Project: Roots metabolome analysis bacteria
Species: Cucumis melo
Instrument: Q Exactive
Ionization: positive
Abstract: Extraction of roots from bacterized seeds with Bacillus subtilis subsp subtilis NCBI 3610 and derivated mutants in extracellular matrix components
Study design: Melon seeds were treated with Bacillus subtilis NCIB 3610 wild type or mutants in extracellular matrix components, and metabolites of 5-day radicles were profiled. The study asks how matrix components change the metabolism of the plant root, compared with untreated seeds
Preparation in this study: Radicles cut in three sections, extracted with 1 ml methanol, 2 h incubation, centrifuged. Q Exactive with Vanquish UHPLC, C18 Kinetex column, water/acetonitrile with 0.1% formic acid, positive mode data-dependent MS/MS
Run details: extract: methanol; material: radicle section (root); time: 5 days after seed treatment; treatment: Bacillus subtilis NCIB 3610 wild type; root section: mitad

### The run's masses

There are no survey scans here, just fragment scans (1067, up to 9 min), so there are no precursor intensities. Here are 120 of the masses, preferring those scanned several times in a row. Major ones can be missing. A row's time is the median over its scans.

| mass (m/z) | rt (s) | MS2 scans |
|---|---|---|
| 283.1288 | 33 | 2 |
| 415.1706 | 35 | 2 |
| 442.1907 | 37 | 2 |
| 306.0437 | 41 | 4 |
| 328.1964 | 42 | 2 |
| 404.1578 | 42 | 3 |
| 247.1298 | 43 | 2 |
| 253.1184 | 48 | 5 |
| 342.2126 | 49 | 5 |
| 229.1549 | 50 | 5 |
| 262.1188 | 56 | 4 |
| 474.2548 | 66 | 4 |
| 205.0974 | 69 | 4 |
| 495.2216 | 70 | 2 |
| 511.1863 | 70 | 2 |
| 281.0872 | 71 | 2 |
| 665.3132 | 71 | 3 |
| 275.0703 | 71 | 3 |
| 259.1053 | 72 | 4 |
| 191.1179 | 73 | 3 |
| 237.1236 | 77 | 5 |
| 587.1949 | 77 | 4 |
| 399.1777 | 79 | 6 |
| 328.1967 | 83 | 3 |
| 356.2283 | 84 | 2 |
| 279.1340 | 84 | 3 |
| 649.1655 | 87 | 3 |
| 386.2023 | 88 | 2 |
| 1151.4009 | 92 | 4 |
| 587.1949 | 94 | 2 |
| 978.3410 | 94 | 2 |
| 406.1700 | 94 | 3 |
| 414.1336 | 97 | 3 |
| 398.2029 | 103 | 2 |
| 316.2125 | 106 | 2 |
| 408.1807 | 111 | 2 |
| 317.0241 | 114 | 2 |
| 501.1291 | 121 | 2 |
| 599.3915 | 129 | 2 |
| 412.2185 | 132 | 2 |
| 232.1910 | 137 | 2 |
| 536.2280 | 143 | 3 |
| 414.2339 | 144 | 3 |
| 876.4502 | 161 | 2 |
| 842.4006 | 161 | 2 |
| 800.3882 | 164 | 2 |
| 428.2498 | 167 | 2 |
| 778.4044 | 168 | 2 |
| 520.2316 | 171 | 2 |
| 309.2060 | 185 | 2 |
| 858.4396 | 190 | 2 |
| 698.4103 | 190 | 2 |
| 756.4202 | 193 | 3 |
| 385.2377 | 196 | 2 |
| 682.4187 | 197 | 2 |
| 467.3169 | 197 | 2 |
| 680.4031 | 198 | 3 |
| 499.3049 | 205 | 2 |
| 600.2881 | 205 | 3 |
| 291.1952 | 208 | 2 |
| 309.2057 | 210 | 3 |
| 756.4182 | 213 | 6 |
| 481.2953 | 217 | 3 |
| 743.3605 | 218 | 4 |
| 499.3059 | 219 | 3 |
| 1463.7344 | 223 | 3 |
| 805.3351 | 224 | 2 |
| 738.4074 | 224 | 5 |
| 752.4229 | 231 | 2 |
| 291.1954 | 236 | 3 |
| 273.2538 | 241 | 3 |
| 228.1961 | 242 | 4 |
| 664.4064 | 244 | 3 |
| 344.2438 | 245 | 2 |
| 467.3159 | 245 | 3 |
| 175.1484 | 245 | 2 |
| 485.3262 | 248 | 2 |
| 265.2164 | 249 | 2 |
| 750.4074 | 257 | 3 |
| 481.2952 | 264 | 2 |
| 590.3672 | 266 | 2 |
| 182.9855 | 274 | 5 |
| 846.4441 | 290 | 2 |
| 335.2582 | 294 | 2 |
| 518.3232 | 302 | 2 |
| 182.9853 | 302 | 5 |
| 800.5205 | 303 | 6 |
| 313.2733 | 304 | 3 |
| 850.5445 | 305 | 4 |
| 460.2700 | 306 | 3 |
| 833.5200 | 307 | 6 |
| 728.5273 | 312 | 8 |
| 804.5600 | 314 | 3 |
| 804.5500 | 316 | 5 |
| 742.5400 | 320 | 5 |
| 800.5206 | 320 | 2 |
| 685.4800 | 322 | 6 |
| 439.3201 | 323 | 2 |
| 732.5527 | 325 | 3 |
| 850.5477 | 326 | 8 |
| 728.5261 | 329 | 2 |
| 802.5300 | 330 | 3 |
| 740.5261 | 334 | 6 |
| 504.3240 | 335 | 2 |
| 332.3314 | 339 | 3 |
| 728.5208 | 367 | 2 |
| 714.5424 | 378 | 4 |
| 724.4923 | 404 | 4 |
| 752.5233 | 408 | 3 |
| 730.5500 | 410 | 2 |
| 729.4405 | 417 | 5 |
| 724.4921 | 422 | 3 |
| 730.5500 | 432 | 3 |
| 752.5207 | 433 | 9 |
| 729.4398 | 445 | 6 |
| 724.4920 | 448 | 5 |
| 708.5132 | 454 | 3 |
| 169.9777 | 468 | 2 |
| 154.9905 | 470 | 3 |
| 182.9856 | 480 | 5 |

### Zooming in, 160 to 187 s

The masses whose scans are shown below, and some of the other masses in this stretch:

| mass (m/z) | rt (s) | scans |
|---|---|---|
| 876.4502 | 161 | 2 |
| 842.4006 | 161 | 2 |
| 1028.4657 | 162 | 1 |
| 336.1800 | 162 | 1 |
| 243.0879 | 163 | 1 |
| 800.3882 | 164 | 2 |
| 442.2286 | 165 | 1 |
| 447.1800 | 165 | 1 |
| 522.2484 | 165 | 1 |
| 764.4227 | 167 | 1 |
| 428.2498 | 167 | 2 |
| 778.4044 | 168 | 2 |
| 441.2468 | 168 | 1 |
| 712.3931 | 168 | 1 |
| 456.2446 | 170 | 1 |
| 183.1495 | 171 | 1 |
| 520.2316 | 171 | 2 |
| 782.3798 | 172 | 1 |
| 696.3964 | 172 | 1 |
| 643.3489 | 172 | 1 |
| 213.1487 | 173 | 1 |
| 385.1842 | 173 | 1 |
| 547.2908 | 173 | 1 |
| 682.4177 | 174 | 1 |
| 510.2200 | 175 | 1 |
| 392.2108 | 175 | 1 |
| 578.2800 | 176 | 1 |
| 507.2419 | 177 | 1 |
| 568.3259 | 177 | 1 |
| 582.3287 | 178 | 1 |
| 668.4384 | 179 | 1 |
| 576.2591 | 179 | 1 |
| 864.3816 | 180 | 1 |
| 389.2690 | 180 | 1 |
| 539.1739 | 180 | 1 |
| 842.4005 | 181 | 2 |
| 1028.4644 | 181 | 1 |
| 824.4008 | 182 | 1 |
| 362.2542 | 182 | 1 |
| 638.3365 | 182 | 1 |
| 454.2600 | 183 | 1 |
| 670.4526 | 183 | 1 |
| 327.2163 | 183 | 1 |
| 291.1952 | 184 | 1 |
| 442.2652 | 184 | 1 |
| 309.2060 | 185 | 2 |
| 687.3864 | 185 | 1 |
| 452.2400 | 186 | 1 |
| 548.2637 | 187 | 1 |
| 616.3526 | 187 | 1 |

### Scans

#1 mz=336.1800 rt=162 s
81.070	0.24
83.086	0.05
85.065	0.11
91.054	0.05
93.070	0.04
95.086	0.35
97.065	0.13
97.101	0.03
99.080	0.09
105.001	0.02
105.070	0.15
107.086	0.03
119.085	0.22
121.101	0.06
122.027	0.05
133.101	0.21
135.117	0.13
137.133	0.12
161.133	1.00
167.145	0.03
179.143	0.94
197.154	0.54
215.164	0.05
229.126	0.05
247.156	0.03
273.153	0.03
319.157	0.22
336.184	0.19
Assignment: Tentative formulas, best first: C18H26NO5+ 0.80. Top candidate: [M+NH4]+ of C18H22O5. Assuming C18H26NO5+: assigned product ions: 215.164 C12H23O3+, 197.154 C12H21O2+, 179.143 C12H19O+, 161.133 C12H17+, 137.133 C10H17+, 135.117 C10H15+, 133.101 C10H13+, 121.101 C9H13+, 119.085 C9H11+, 105.070 C8H9+, 99.080 C6H11O+, 97.065 C6H9O+, 95.086 C7H11+, 91.054 C7H7+, 85.065 C5H9O+, 83.086 C6H11+, 81.070 C6H9+. Losses from the precursor: C8H13NO5 to 133.101.

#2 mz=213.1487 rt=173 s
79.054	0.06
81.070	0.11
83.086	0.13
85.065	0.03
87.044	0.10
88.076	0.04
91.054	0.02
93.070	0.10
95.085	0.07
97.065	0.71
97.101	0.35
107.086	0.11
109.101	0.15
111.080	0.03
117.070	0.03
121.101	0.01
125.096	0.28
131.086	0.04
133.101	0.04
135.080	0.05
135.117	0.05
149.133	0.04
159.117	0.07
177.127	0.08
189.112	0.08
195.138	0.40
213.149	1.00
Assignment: Ion formula C12H21O3+; adduct and structure open.
Assigned peaks: m/z 213.149 precursor; m/z 195.138 C12H19O2+ loss of H2O; m/z 177.127 C12H17O+ loss of 2 H2O; m/z 159.117 C12H15+ loss of 3 H2O; m/z 149.133 C11H17+ loss of CH2O2 + H2O; m/z 135.117 C10H15+ loss of C2H6O3; m/z 135.080 C9H11O+; m/z 133.101 C10H13+; m/z 131.086 C10H11+; m/z 125.096 C8H13O+ loss of C4H8O2; m/z 117.070 C9H9+; m/z 111.080 C7H11O+; m/z 109.101 C8H13+; m/z 107.086 C8H11+; m/z 97.101 C7H13+; m/z 97.065 C6H9O+; m/z 95.085 C7H11+; m/z 93.070 C7H9+; m/z 87.044 C4H7O2+; m/z 85.065 C5H9O+; m/z 83.086 C6H11+; m/z 81.070 C6H9+; m/z 79.054 C6H7+

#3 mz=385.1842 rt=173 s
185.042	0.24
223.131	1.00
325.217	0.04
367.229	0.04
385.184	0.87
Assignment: Tentative formulas, best first: C17H30NaO8+ 0.50. Losses from the precursor: C6H10O5 to 223.131.

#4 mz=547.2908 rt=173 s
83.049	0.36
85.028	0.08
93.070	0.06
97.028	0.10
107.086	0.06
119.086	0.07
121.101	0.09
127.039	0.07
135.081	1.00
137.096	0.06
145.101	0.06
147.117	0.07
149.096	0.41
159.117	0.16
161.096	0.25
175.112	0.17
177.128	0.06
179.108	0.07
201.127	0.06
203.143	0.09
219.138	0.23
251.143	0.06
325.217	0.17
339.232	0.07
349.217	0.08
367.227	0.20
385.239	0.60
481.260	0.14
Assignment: Ion formula C30H43O9+; adduct and structure open.
Assigned peaks: m/z 481.260 C29H37O6+; m/z 385.239 C24H33O4+; m/z 367.227 C24H31O3+; m/z 349.217 C24H29O2+; m/z 339.232 C23H31O2+; m/z 325.217 C22H29O2+; m/z 251.143 C18H19O+; m/z 219.138 C14H19O2+; m/z 203.143 C14H19O+; m/z 201.127 C14H17O+; m/z 179.108 C11H15O2+; m/z 177.128 C12H17O+; m/z 175.112 C12H15O+; m/z 161.096 C11H13O+; m/z 159.117 C12H15+; m/z 149.096 C10H13O+; m/z 147.117 C11H15+; m/z 145.101 C11H13+; m/z 137.096 C9H13O+; m/z 135.081 C9H11O+; m/z 127.039 C6H7O3+; m/z 121.101 C9H13+; m/z 119.086 C9H11+; m/z 107.086 C8H11+; m/z 97.028 C5H5O2+; m/z 93.070 C7H9+; m/z 85.028 C4H5O2+; m/z 83.049 C5H7O+

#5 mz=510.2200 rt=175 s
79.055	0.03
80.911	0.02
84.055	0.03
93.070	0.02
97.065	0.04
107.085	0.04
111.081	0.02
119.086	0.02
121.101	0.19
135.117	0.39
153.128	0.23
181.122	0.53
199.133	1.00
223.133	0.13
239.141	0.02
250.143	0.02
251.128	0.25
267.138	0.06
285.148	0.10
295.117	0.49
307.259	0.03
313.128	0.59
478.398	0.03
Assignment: Tentative composition C21H36NO13+.
Assigned peaks: m/z 313.128 C15H21O7+; m/z 285.148 C18H21O3+; m/z 267.138 C18H19O2+; m/z 251.128 C14H19O4+; m/z 223.133 C13H19O3+; m/z 199.133 C11H19O3+; m/z 181.122 C11H17O2+; m/z 153.128 C10H17O+; m/z 135.117 C10H15+; m/z 121.101 C9H13+; m/z 107.085 C8H11+; m/z 97.065 C6H9O+

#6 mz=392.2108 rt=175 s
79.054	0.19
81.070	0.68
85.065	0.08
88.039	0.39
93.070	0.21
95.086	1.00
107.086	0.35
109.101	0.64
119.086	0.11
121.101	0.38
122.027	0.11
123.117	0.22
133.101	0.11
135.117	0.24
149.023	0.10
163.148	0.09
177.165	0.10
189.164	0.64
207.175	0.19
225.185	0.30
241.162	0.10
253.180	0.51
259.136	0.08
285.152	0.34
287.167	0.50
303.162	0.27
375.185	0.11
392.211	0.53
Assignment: C18H34NO6S+; most likely C18H33NO6S as [M+H]+. No structure assigned.
Assigned peaks: m/z 392.211 precursor; m/z 375.185 C18H31O6S+ loss of NH3; m/z 303.162 C15H27O4S+ loss of C3H7NO2; m/z 287.167 C15H27O3S+; m/z 285.152 C15H25O3S+; m/z 259.136 C13H23O3S+; m/z 253.180 C15H25O3+; m/z 241.162 C14H25OS+; m/z 225.185 C14H25O2+; m/z 207.175 C14H23O+; m/z 189.164 C14H21+; m/z 177.165 C13H21+; m/z 163.148 C12H19+; m/z 149.023 C8H5O3+; m/z 135.117 C10H15+; m/z 133.101 C10H13+; m/z 123.117 C9H15+; m/z 122.027 C3H8NO2S+; m/z 121.101 C9H13+; m/z 119.086 C9H11+; m/z 109.101 C8H13+; m/z 107.086 C8H11+; m/z 95.086 C7H11+; m/z 93.070 C7H9+; m/z 88.039 C3H6NO2+; m/z 85.065 C5H9O+; m/z 81.070 C6H9+; m/z 79.054 C6H7+

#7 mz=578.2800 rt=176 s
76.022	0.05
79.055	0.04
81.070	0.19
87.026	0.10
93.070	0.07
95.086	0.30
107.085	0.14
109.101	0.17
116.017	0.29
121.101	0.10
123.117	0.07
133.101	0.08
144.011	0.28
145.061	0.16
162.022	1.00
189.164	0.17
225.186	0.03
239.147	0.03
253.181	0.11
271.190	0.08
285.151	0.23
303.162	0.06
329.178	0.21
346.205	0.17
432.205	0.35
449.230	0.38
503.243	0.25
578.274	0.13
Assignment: Low-mass fragments fit 145.061 C5H9N2O3+, 133.101 C10H13+, 123.117 C9H15+, 121.101 C9H13+, 109.101 C8H13+, 107.085 C8H11+, 95.086 C7H11+, 93.070 C7H9+, 81.070 C6H9+.

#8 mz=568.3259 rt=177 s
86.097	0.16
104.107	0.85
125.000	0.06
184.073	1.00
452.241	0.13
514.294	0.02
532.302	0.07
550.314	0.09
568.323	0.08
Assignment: Tentatively the lipid PC 18:1;O2 (C26H50NO10P, [M+H]+).
Assigned peaks: m/z 568.323 precursor; m/z 550.314 C26H49NO9P+ loss of H2O; m/z 532.302 C26H47NO8P+ loss of 2 H2O; m/z 452.241 C20H39NO8P+; m/z 184.073 C5H15NO4P+; m/z 125.000 C2H6O4P+; m/z 104.107 C5H14NO+; m/z 86.097 C5H12N+

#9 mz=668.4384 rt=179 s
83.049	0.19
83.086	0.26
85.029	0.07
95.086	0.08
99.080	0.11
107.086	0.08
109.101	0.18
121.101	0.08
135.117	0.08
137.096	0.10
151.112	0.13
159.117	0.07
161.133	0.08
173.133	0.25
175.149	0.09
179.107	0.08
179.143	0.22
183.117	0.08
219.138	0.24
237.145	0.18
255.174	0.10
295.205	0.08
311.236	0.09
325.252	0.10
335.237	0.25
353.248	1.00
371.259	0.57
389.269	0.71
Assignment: C36H62NO10+; most likely C36H58O10 as [M+NH4]+. No structure assigned. Likely class: Steroids and steroid derivatives.
Assigned peaks: m/z 389.269 C24H37O4+; m/z 371.259 C24H35O3+; m/z 353.248 C24H33O2+; m/z 335.237 C24H31O+; m/z 325.252 C23H33O+; m/z 311.236 C22H31O+; m/z 295.205 C21H27O+; m/z 255.174 C18H23O+; m/z 219.138 C14H19O2+; m/z 183.117 C14H15+; m/z 179.143 C12H19O+; m/z 179.107 C11H15O2+; m/z 175.149 C13H19+; m/z 173.133 C13H17+; m/z 161.133 C12H17+; m/z 159.117 C12H15+; m/z 151.112 C10H15O+; m/z 137.096 C9H13O+; m/z 135.117 C10H15+; m/z 121.101 C9H13+; m/z 109.101 C8H13+; m/z 107.086 C8H11+; m/z 99.080 C6H11O+; m/z 95.086 C7H11+; m/z 85.029 C4H5O2+; m/z 83.086 C6H11+; m/z 83.049 C5H7O+

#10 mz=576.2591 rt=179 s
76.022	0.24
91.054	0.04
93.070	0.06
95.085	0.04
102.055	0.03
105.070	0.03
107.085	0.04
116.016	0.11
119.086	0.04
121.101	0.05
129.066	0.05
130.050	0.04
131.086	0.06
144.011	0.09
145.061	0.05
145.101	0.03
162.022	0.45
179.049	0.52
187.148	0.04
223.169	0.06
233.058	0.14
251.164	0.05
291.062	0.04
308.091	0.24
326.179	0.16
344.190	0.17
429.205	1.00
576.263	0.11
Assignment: Low-mass fragments fit 131.086 C10H11+, 129.066 C5H9N2O2+, 121.101 C9H13+, 93.070 C7H9+.

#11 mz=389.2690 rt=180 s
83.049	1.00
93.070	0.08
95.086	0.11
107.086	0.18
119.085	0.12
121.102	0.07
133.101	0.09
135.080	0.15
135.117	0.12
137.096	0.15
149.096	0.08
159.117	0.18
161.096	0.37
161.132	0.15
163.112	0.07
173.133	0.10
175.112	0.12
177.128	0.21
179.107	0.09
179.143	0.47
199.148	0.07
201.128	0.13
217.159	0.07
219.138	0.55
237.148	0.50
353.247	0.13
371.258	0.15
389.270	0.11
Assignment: Ion formula C24H37O4+; adduct and structure open.
Assigned peaks: m/z 389.270 precursor; m/z 371.258 C24H35O3+ loss of H2O; m/z 353.247 C24H33O2+ loss of 2 H2O; m/z 237.148 C14H21O3+; m/z 219.138 C14H19O2+; m/z 217.159 C15H21O+; m/z 201.128 C14H17O+; m/z 199.148 C15H19+; m/z 179.143 C12H19O+; m/z 179.107 C11H15O2+; m/z 177.128 C12H17O+; m/z 175.112 C12H15O+; m/z 173.133 C13H17+; m/z 163.112 C11H15O+; m/z 161.132 C12H17+; m/z 161.096 C11H13O+; m/z 159.117 C12H15+; m/z 149.096 C10H13O+; m/z 137.096 C9H13O+; m/z 135.117 C10H15+; m/z 135.080 C9H11O+; m/z 133.101 C10H13+; m/z 121.102 C9H13+; m/z 119.085 C9H11+; m/z 107.086 C8H11+; m/z 95.086 C7H11+; m/z 93.070 C7H9+; m/z 83.049 C5H7O+

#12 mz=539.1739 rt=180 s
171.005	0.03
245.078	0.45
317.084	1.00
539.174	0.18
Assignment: C23H32NaO13+; most likely C23H32O13 as [M+Na]+. No structure assigned.
Assigned peaks: m/z 539.174 precursor; m/z 317.084 C11H18NaO9+; m/z 245.078 C12H14NaO4+

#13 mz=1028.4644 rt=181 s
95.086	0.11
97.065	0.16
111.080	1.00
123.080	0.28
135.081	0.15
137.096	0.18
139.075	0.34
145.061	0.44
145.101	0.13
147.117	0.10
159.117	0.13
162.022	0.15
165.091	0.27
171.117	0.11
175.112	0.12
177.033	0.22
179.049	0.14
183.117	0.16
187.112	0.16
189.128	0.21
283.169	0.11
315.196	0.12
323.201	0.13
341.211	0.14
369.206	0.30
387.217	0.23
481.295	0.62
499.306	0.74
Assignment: C48H74N3O19S+; most likely C48H73N3O19S as [M+H]+. No structure assigned. Likely class: Steroids and steroid derivatives.
Assigned peaks: m/z 315.196 C20H27O3+; m/z 189.128 C13H17O+; m/z 187.112 C13H15O+; m/z 183.117 C14H15+; m/z 175.112 C12H15O+; m/z 171.117 C13H15+; m/z 165.091 C10H13O2+; m/z 162.022 C5H8NO3S+; m/z 159.117 C12H15+; m/z 147.117 C11H15+; m/z 145.101 C11H13+; m/z 145.061 C5H9N2O3+; m/z 139.075 C8H11O2+; m/z 137.096 C9H13O+; m/z 135.081 C9H11O+; m/z 123.080 C8H11O+; m/z 111.080 C7H11O+; m/z 97.065 C6H9O+; m/z 95.086 C7H11+

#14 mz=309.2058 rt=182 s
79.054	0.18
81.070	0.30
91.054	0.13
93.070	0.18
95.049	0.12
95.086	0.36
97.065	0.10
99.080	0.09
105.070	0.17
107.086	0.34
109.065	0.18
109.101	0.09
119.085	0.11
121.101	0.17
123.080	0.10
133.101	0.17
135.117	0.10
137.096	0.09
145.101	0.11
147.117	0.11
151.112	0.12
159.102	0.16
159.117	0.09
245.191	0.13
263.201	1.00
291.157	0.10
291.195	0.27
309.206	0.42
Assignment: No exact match. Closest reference: FA 18:2;O3 ([M+H-2H2O]+ 293.2111), shifted by +15.9949 (+O). Ion formula C18H29O4+. The scaffold is a hypothesis.
Assigned peaks: m/z 309.206 precursor; m/z 291.195 C18H27O3+ loss of H2O; m/z 263.201 C17H27O2+ loss of CH2O2; m/z 245.191 C17H25O+ loss of CH2O2 + H2O; m/z 159.117 C12H15+; m/z 151.112 C10H15O+; m/z 147.117 C11H15+; m/z 145.101 C11H13+; m/z 137.096 C9H13O+; m/z 135.117 C10H15+; m/z 133.101 C10H13+; m/z 123.080 C8H11O+; m/z 121.101 C9H13+; m/z 119.085 C9H11+; m/z 109.101 C8H13+; m/z 109.065 C7H9O+; m/z 107.086 C8H11+; m/z 105.070 C8H9+; m/z 99.080 C6H11O+; m/z 97.065 C6H9O+; m/z 95.086 C7H11+; m/z 95.049 C6H7O+; m/z 93.070 C7H9+; m/z 91.054 C7H7+; m/z 81.070 C6H9+; m/z 79.054 C6H7+

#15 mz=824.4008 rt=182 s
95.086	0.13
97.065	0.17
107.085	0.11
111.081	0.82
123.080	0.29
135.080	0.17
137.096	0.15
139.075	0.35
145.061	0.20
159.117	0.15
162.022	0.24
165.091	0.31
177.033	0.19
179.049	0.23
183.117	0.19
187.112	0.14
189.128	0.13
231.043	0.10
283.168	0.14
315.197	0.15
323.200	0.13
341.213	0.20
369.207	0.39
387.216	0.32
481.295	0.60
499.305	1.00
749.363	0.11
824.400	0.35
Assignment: Tentative composition C40H62N3O13S+.
Assigned peaks: m/z 824.400 precursor; m/z 341.213 C22H29O3+; m/z 315.197 C20H27O3+; m/z 283.168 C11H27N2O4S+; m/z 189.128 C13H17O+; m/z 187.112 C13H15O+; m/z 183.117 C14H15+; m/z 165.091 C10H13O2+; m/z 162.022 C5H8NO3S+; m/z 159.117 C12H15+; m/z 145.061 C5H9N2O3+; m/z 139.075 C8H11O2+; m/z 137.096 C9H13O+; m/z 135.080 C9H11O+; m/z 123.080 C8H11O+; m/z 111.081 C7H11O+; m/z 107.085 C8H11+; m/z 97.065 C6H9O+; m/z 95.086 C7H11+

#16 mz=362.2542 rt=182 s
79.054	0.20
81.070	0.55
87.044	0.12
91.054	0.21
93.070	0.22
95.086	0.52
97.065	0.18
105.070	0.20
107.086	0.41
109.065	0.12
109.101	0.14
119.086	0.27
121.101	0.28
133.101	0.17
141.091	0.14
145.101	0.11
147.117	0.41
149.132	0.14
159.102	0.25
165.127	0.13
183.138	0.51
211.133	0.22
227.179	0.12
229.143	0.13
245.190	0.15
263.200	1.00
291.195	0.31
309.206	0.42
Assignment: C18H36NO6+; most likely C18H32O6 as [M+NH4]+. No structure assigned.
Assigned peaks: m/z 309.206 C18H29O4+ loss of 2 H2O + NH3; m/z 291.195 C18H27O3+; m/z 263.200 C17H27O2+; m/z 245.190 C17H25O+; m/z 229.143 C12H21O4+; m/z 227.179 C17H23+; m/z 183.138 C11H19O2+; m/z 165.127 C11H17O+; m/z 159.102 C8H15O3+; m/z 149.132 C11H17+; m/z 147.117 C11H15+; m/z 145.101 C11H13+; m/z 141.091 C8H13O2+; m/z 133.101 C10H13+; m/z 121.101 C9H13+; m/z 119.086 C9H11+; m/z 109.101 C8H13+; m/z 109.065 C7H9O+; m/z 107.086 C8H11+; m/z 105.070 C8H9+; m/z 97.065 C6H9O+; m/z 95.086 C7H11+; m/z 93.070 C7H9+; m/z 91.054 C7H7+; m/z 87.044 C4H7O2+; m/z 81.070 C6H9+; m/z 79.054 C6H7+

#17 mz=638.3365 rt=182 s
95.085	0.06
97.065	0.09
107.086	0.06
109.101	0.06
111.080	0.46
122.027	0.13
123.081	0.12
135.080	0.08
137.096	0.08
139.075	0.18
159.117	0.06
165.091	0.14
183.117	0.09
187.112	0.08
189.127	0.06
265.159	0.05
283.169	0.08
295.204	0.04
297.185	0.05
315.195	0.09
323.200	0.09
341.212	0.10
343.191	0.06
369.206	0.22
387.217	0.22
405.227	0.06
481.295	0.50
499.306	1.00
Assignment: C33H52NO9S+; most likely C33H51NO9S as [M+H]+. No structure assigned.
Possible structures for C33H51NO9S [M+H]+ (probability): CC1(C)C(=O)C(O)CC2C1=CCC1C2(C)C(=O)CC2(C)C(C(C)(O)C(=O)CC(SCC(N)C(=O)O)C(C)(C)O)C(O)CC12C (in silico) (0.14); something else (0.86)
Assigned peaks: m/z 499.306 C30H43O6+; m/z 481.295 C30H41O5+; m/z 405.227 C23H33O6+; m/z 387.217 C23H31O5+; m/z 369.206 C23H29O4+; m/z 343.191 C21H27O4+; m/z 341.212 C22H29O3+; m/z 323.200 C22H27O2+; m/z 315.195 C20H27O3+; m/z 297.185 C20H25O2+; m/z 283.169 C19H23O2+; m/z 265.159 C19H21O+; m/z 189.127 C13H17O+; m/z 187.112 C13H15O+; m/z 183.117 C14H15+; m/z 165.091 C10H13O2+; m/z 159.117 C12H15+; m/z 139.075 C8H11O2+; m/z 137.096 C9H13O+; m/z 135.080 C9H11O+; m/z 123.081 C8H11O+; m/z 122.027 C3H8NO2S+; m/z 111.080 C7H11O+; m/z 109.101 C8H13+; m/z 107.086 C8H11+; m/z 97.065 C6H9O+; m/z 95.085 C7H11+

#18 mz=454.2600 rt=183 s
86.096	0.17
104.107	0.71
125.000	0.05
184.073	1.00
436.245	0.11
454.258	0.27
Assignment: C20H41NO8P+; most likely C20H40NO8P as [M+H]+. No structure assigned.
Assigned peaks: m/z 454.258 precursor; m/z 436.245 C20H39NO7P+ loss of H2O; m/z 184.073 C5H15NO4P+; m/z 125.000 C2H6O4P+; m/z 104.107 C5H14NO+; m/z 86.096 C5H12N+

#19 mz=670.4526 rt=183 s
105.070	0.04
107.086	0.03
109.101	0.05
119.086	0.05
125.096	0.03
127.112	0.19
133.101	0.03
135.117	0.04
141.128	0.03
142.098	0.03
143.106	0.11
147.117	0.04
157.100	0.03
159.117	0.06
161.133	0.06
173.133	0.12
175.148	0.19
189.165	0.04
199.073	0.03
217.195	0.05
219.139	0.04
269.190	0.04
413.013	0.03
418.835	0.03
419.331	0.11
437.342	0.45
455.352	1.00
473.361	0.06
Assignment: C36H64NO10+; most likely C36H60O10 as [M+NH4]+. No structure assigned. Much of the strong signal is not assigned to this ion.

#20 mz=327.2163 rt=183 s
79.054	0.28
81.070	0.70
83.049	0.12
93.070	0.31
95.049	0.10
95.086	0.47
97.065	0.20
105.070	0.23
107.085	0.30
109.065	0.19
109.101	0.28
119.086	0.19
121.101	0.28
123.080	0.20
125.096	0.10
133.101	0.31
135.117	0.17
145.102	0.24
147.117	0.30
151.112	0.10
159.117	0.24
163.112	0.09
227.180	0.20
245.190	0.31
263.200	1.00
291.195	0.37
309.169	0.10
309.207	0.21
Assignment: Comes out with scan 16, and together they fit one molecule, C18H32O6, as [M+NH4]+ there and [M+H-H2O]+ here. The ion is then C18H31O5+.
Assigned peaks: m/z 309.207 C18H29O4+ loss of H2O; m/z 291.195 C18H27O3+ loss of 2 H2O; m/z 263.200 C17H27O2+ loss of CH2O2 + H2O; m/z 245.190 C17H25O+; m/z 227.180 C17H23+; m/z 163.112 C11H15O+; m/z 159.117 C12H15+; m/z 151.112 C10H15O+; m/z 147.117 C11H15+; m/z 145.102 C11H13+; m/z 135.117 C10H15+; m/z 133.101 C10H13+; m/z 125.096 C8H13O+; m/z 123.080 C8H11O+; m/z 121.101 C9H13+; m/z 119.086 C9H11+; m/z 109.101 C8H13+; m/z 109.065 C7H9O+; m/z 107.085 C8H11+; m/z 105.070 C8H9+; m/z 97.065 C6H9O+; m/z 95.086 C7H11+; m/z 95.049 C6H7O+; m/z 93.070 C7H9+; m/z 83.049 C5H7O+; m/z 81.070 C6H9+; m/z 79.054 C6H7+

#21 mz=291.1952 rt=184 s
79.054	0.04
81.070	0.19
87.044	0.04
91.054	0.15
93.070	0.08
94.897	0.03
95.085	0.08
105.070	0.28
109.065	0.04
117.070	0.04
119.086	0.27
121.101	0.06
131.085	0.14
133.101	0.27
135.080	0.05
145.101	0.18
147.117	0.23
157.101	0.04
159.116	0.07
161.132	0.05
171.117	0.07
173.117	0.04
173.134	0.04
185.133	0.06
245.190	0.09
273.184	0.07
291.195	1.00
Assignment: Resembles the [M+H-H2O]+ spectrum of FA 18:4;O (m/z 275.2006); the precursor differs by +O. That gives C18H27O3+. The scaffold is a hypothesis.
Assigned peaks: m/z 291.195 precursor; m/z 273.184 C18H25O2+ loss of H2O; m/z 245.190 C17H25O+ loss of CH2O2; m/z 185.133 C14H17+; m/z 173.134 C13H17+; m/z 171.117 C13H15+; m/z 161.132 C12H17+; m/z 159.116 C12H15+; m/z 157.101 C12H13+; m/z 147.117 C11H15+; m/z 145.101 C11H13+; m/z 135.080 C9H11O+; m/z 133.101 C10H13+; m/z 131.085 C10H11+; m/z 121.101 C9H13+; m/z 119.086 C9H11+; m/z 117.070 C9H9+; m/z 109.065 C7H9O+; m/z 105.070 C8H9+; m/z 95.085 C7H11+; m/z 93.070 C7H9+; m/z 91.054 C7H7+; m/z 81.070 C6H9+; m/z 79.054 C6H7+

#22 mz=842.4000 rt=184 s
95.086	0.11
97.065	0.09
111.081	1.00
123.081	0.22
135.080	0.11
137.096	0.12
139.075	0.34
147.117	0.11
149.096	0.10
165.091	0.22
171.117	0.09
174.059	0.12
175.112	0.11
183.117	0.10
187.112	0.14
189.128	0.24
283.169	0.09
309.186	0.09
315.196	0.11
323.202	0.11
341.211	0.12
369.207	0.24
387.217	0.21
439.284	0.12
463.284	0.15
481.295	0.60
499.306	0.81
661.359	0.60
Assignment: Tentative composition C41H64NO15S+.
Assigned peaks: m/z 499.306 C30H43O6+; m/z 481.295 C30H41O5+; m/z 463.284 C30H39O4+; m/z 439.284 C28H39O4+; m/z 387.217 C23H31O5+; m/z 369.207 C23H29O4+; m/z 341.211 C22H29O3+; m/z 323.202 C22H27O2+; m/z 315.196 C20H27O3+; m/z 309.186 C21H25O2+; m/z 283.169 C19H23O2+; m/z 189.128 C13H17O+; m/z 187.112 C13H15O+; m/z 183.117 C14H15+; m/z 175.112 C12H15O+; m/z 174.059 C7H12NO2S+; m/z 171.117 C13H15+; m/z 165.091 C10H13O2+; m/z 149.096 C10H13O+; m/z 147.117 C11H15+; m/z 139.075 C8H11O2+; m/z 137.096 C9H13O+; m/z 135.080 C9H11O+; m/z 123.081 C8H11O+; m/z 111.081 C7H11O+; m/z 97.065 C6H9O+; m/z 95.086 C7H11+

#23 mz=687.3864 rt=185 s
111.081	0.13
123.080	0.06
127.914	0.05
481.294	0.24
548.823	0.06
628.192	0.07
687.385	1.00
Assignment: Tentative composition C40H56NaO8+.
Possible structures for C40H56O8 [M+Na]+ (probability): Bisandrographolide A, C=C1CCC2C(C)(CO)C(O)CCC2(C)C1C=CC1=CC(C(CC2C(=C)CCC3C(C)(CO)C(O)CCC23C)C2=CCOC2=O)OC1=O (0.17); something else (0.83)
Assigned peaks: m/z 687.385 precursor; m/z 123.080 C8H11O+; m/z 111.081 C7H11O+

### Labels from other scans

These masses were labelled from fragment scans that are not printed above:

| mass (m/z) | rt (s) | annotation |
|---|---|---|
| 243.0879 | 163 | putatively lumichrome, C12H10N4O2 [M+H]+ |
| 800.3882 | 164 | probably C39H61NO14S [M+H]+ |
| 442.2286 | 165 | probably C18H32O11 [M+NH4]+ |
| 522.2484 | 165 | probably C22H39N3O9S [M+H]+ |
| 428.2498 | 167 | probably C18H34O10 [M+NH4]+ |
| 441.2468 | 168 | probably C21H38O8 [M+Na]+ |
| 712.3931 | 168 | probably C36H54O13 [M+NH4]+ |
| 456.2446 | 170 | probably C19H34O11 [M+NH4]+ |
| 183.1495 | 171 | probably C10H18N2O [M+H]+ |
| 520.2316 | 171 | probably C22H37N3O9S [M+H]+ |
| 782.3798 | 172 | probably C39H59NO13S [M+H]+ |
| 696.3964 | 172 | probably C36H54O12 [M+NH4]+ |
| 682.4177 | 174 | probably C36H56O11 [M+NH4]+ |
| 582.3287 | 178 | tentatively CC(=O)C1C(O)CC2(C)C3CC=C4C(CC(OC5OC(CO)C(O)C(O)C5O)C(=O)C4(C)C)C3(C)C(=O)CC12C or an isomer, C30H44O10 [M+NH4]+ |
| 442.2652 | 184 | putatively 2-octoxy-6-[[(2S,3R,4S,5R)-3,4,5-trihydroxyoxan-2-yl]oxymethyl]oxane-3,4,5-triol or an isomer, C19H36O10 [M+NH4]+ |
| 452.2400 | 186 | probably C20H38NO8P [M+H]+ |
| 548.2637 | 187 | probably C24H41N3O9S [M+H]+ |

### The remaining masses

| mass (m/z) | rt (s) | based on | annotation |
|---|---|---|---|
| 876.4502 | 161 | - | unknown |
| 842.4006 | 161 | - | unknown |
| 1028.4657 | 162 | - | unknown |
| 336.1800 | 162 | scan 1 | unknown |
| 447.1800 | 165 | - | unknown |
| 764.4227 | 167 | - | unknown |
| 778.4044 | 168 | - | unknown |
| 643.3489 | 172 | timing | probably [M+H-2H2O]+ of the molecule that gives 696.3964 (C36H54O12) |
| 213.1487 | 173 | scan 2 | C12H21O3+ |
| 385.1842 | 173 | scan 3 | unknown |
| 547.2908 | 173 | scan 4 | C30H43O9+ |
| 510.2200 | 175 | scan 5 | tentatively C21H36NO13+ |
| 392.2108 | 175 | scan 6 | probably C18H33NO6S [M+H]+ |
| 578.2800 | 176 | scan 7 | unknown |
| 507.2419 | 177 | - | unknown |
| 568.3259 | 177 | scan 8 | tentatively PC 18:1;O2, C26H50NO10P [M+H]+ |
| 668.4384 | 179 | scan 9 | probably C36H58O10 [M+NH4]+ |
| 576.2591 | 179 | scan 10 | unknown |
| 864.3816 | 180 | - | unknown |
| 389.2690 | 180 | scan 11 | C24H37O4+ |
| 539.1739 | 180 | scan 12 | probably C23H32O13 [M+Na]+ |
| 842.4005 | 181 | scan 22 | tentatively C41H64NO15S+ |
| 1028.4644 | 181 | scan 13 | probably C48H73N3O19S [M+H]+ |
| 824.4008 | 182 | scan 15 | tentatively C40H62N3O13S+ |
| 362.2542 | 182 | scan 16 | probably C18H32O6 [M+NH4]+ |
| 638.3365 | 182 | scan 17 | probably C33H51NO9S [M+H]+ |
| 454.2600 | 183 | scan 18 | probably C20H40NO8P [M+H]+ |
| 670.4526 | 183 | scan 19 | probably C36H60O10 [M+NH4]+ (the spectrum may be mixed) |
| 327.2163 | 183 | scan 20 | probably C18H30O5 [M+H]+ |
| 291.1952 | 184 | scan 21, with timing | probably [M+H-2H2O]+ of the molecule that gives 327.2163 (C18H30O5) |
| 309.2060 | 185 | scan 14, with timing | probably [M+H-H2O]+ of the molecule that gives 327.2163 (C18H30O5) |
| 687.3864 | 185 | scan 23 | tentatively C40H56NaO8+ |
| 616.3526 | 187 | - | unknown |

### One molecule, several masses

- At 172 s, 2 masses probably come from one molecule, C36H54O12: 696.3964 [M+NH4]+ and 643.3489 [M+H-2H2O]+.
- At 183 s, 3 masses probably come from one molecule, C18H30O5: 327.2163 [M+H]+, 309.2060 [M+H-H2O]+ and 291.1952 [M+H-2H2O]+.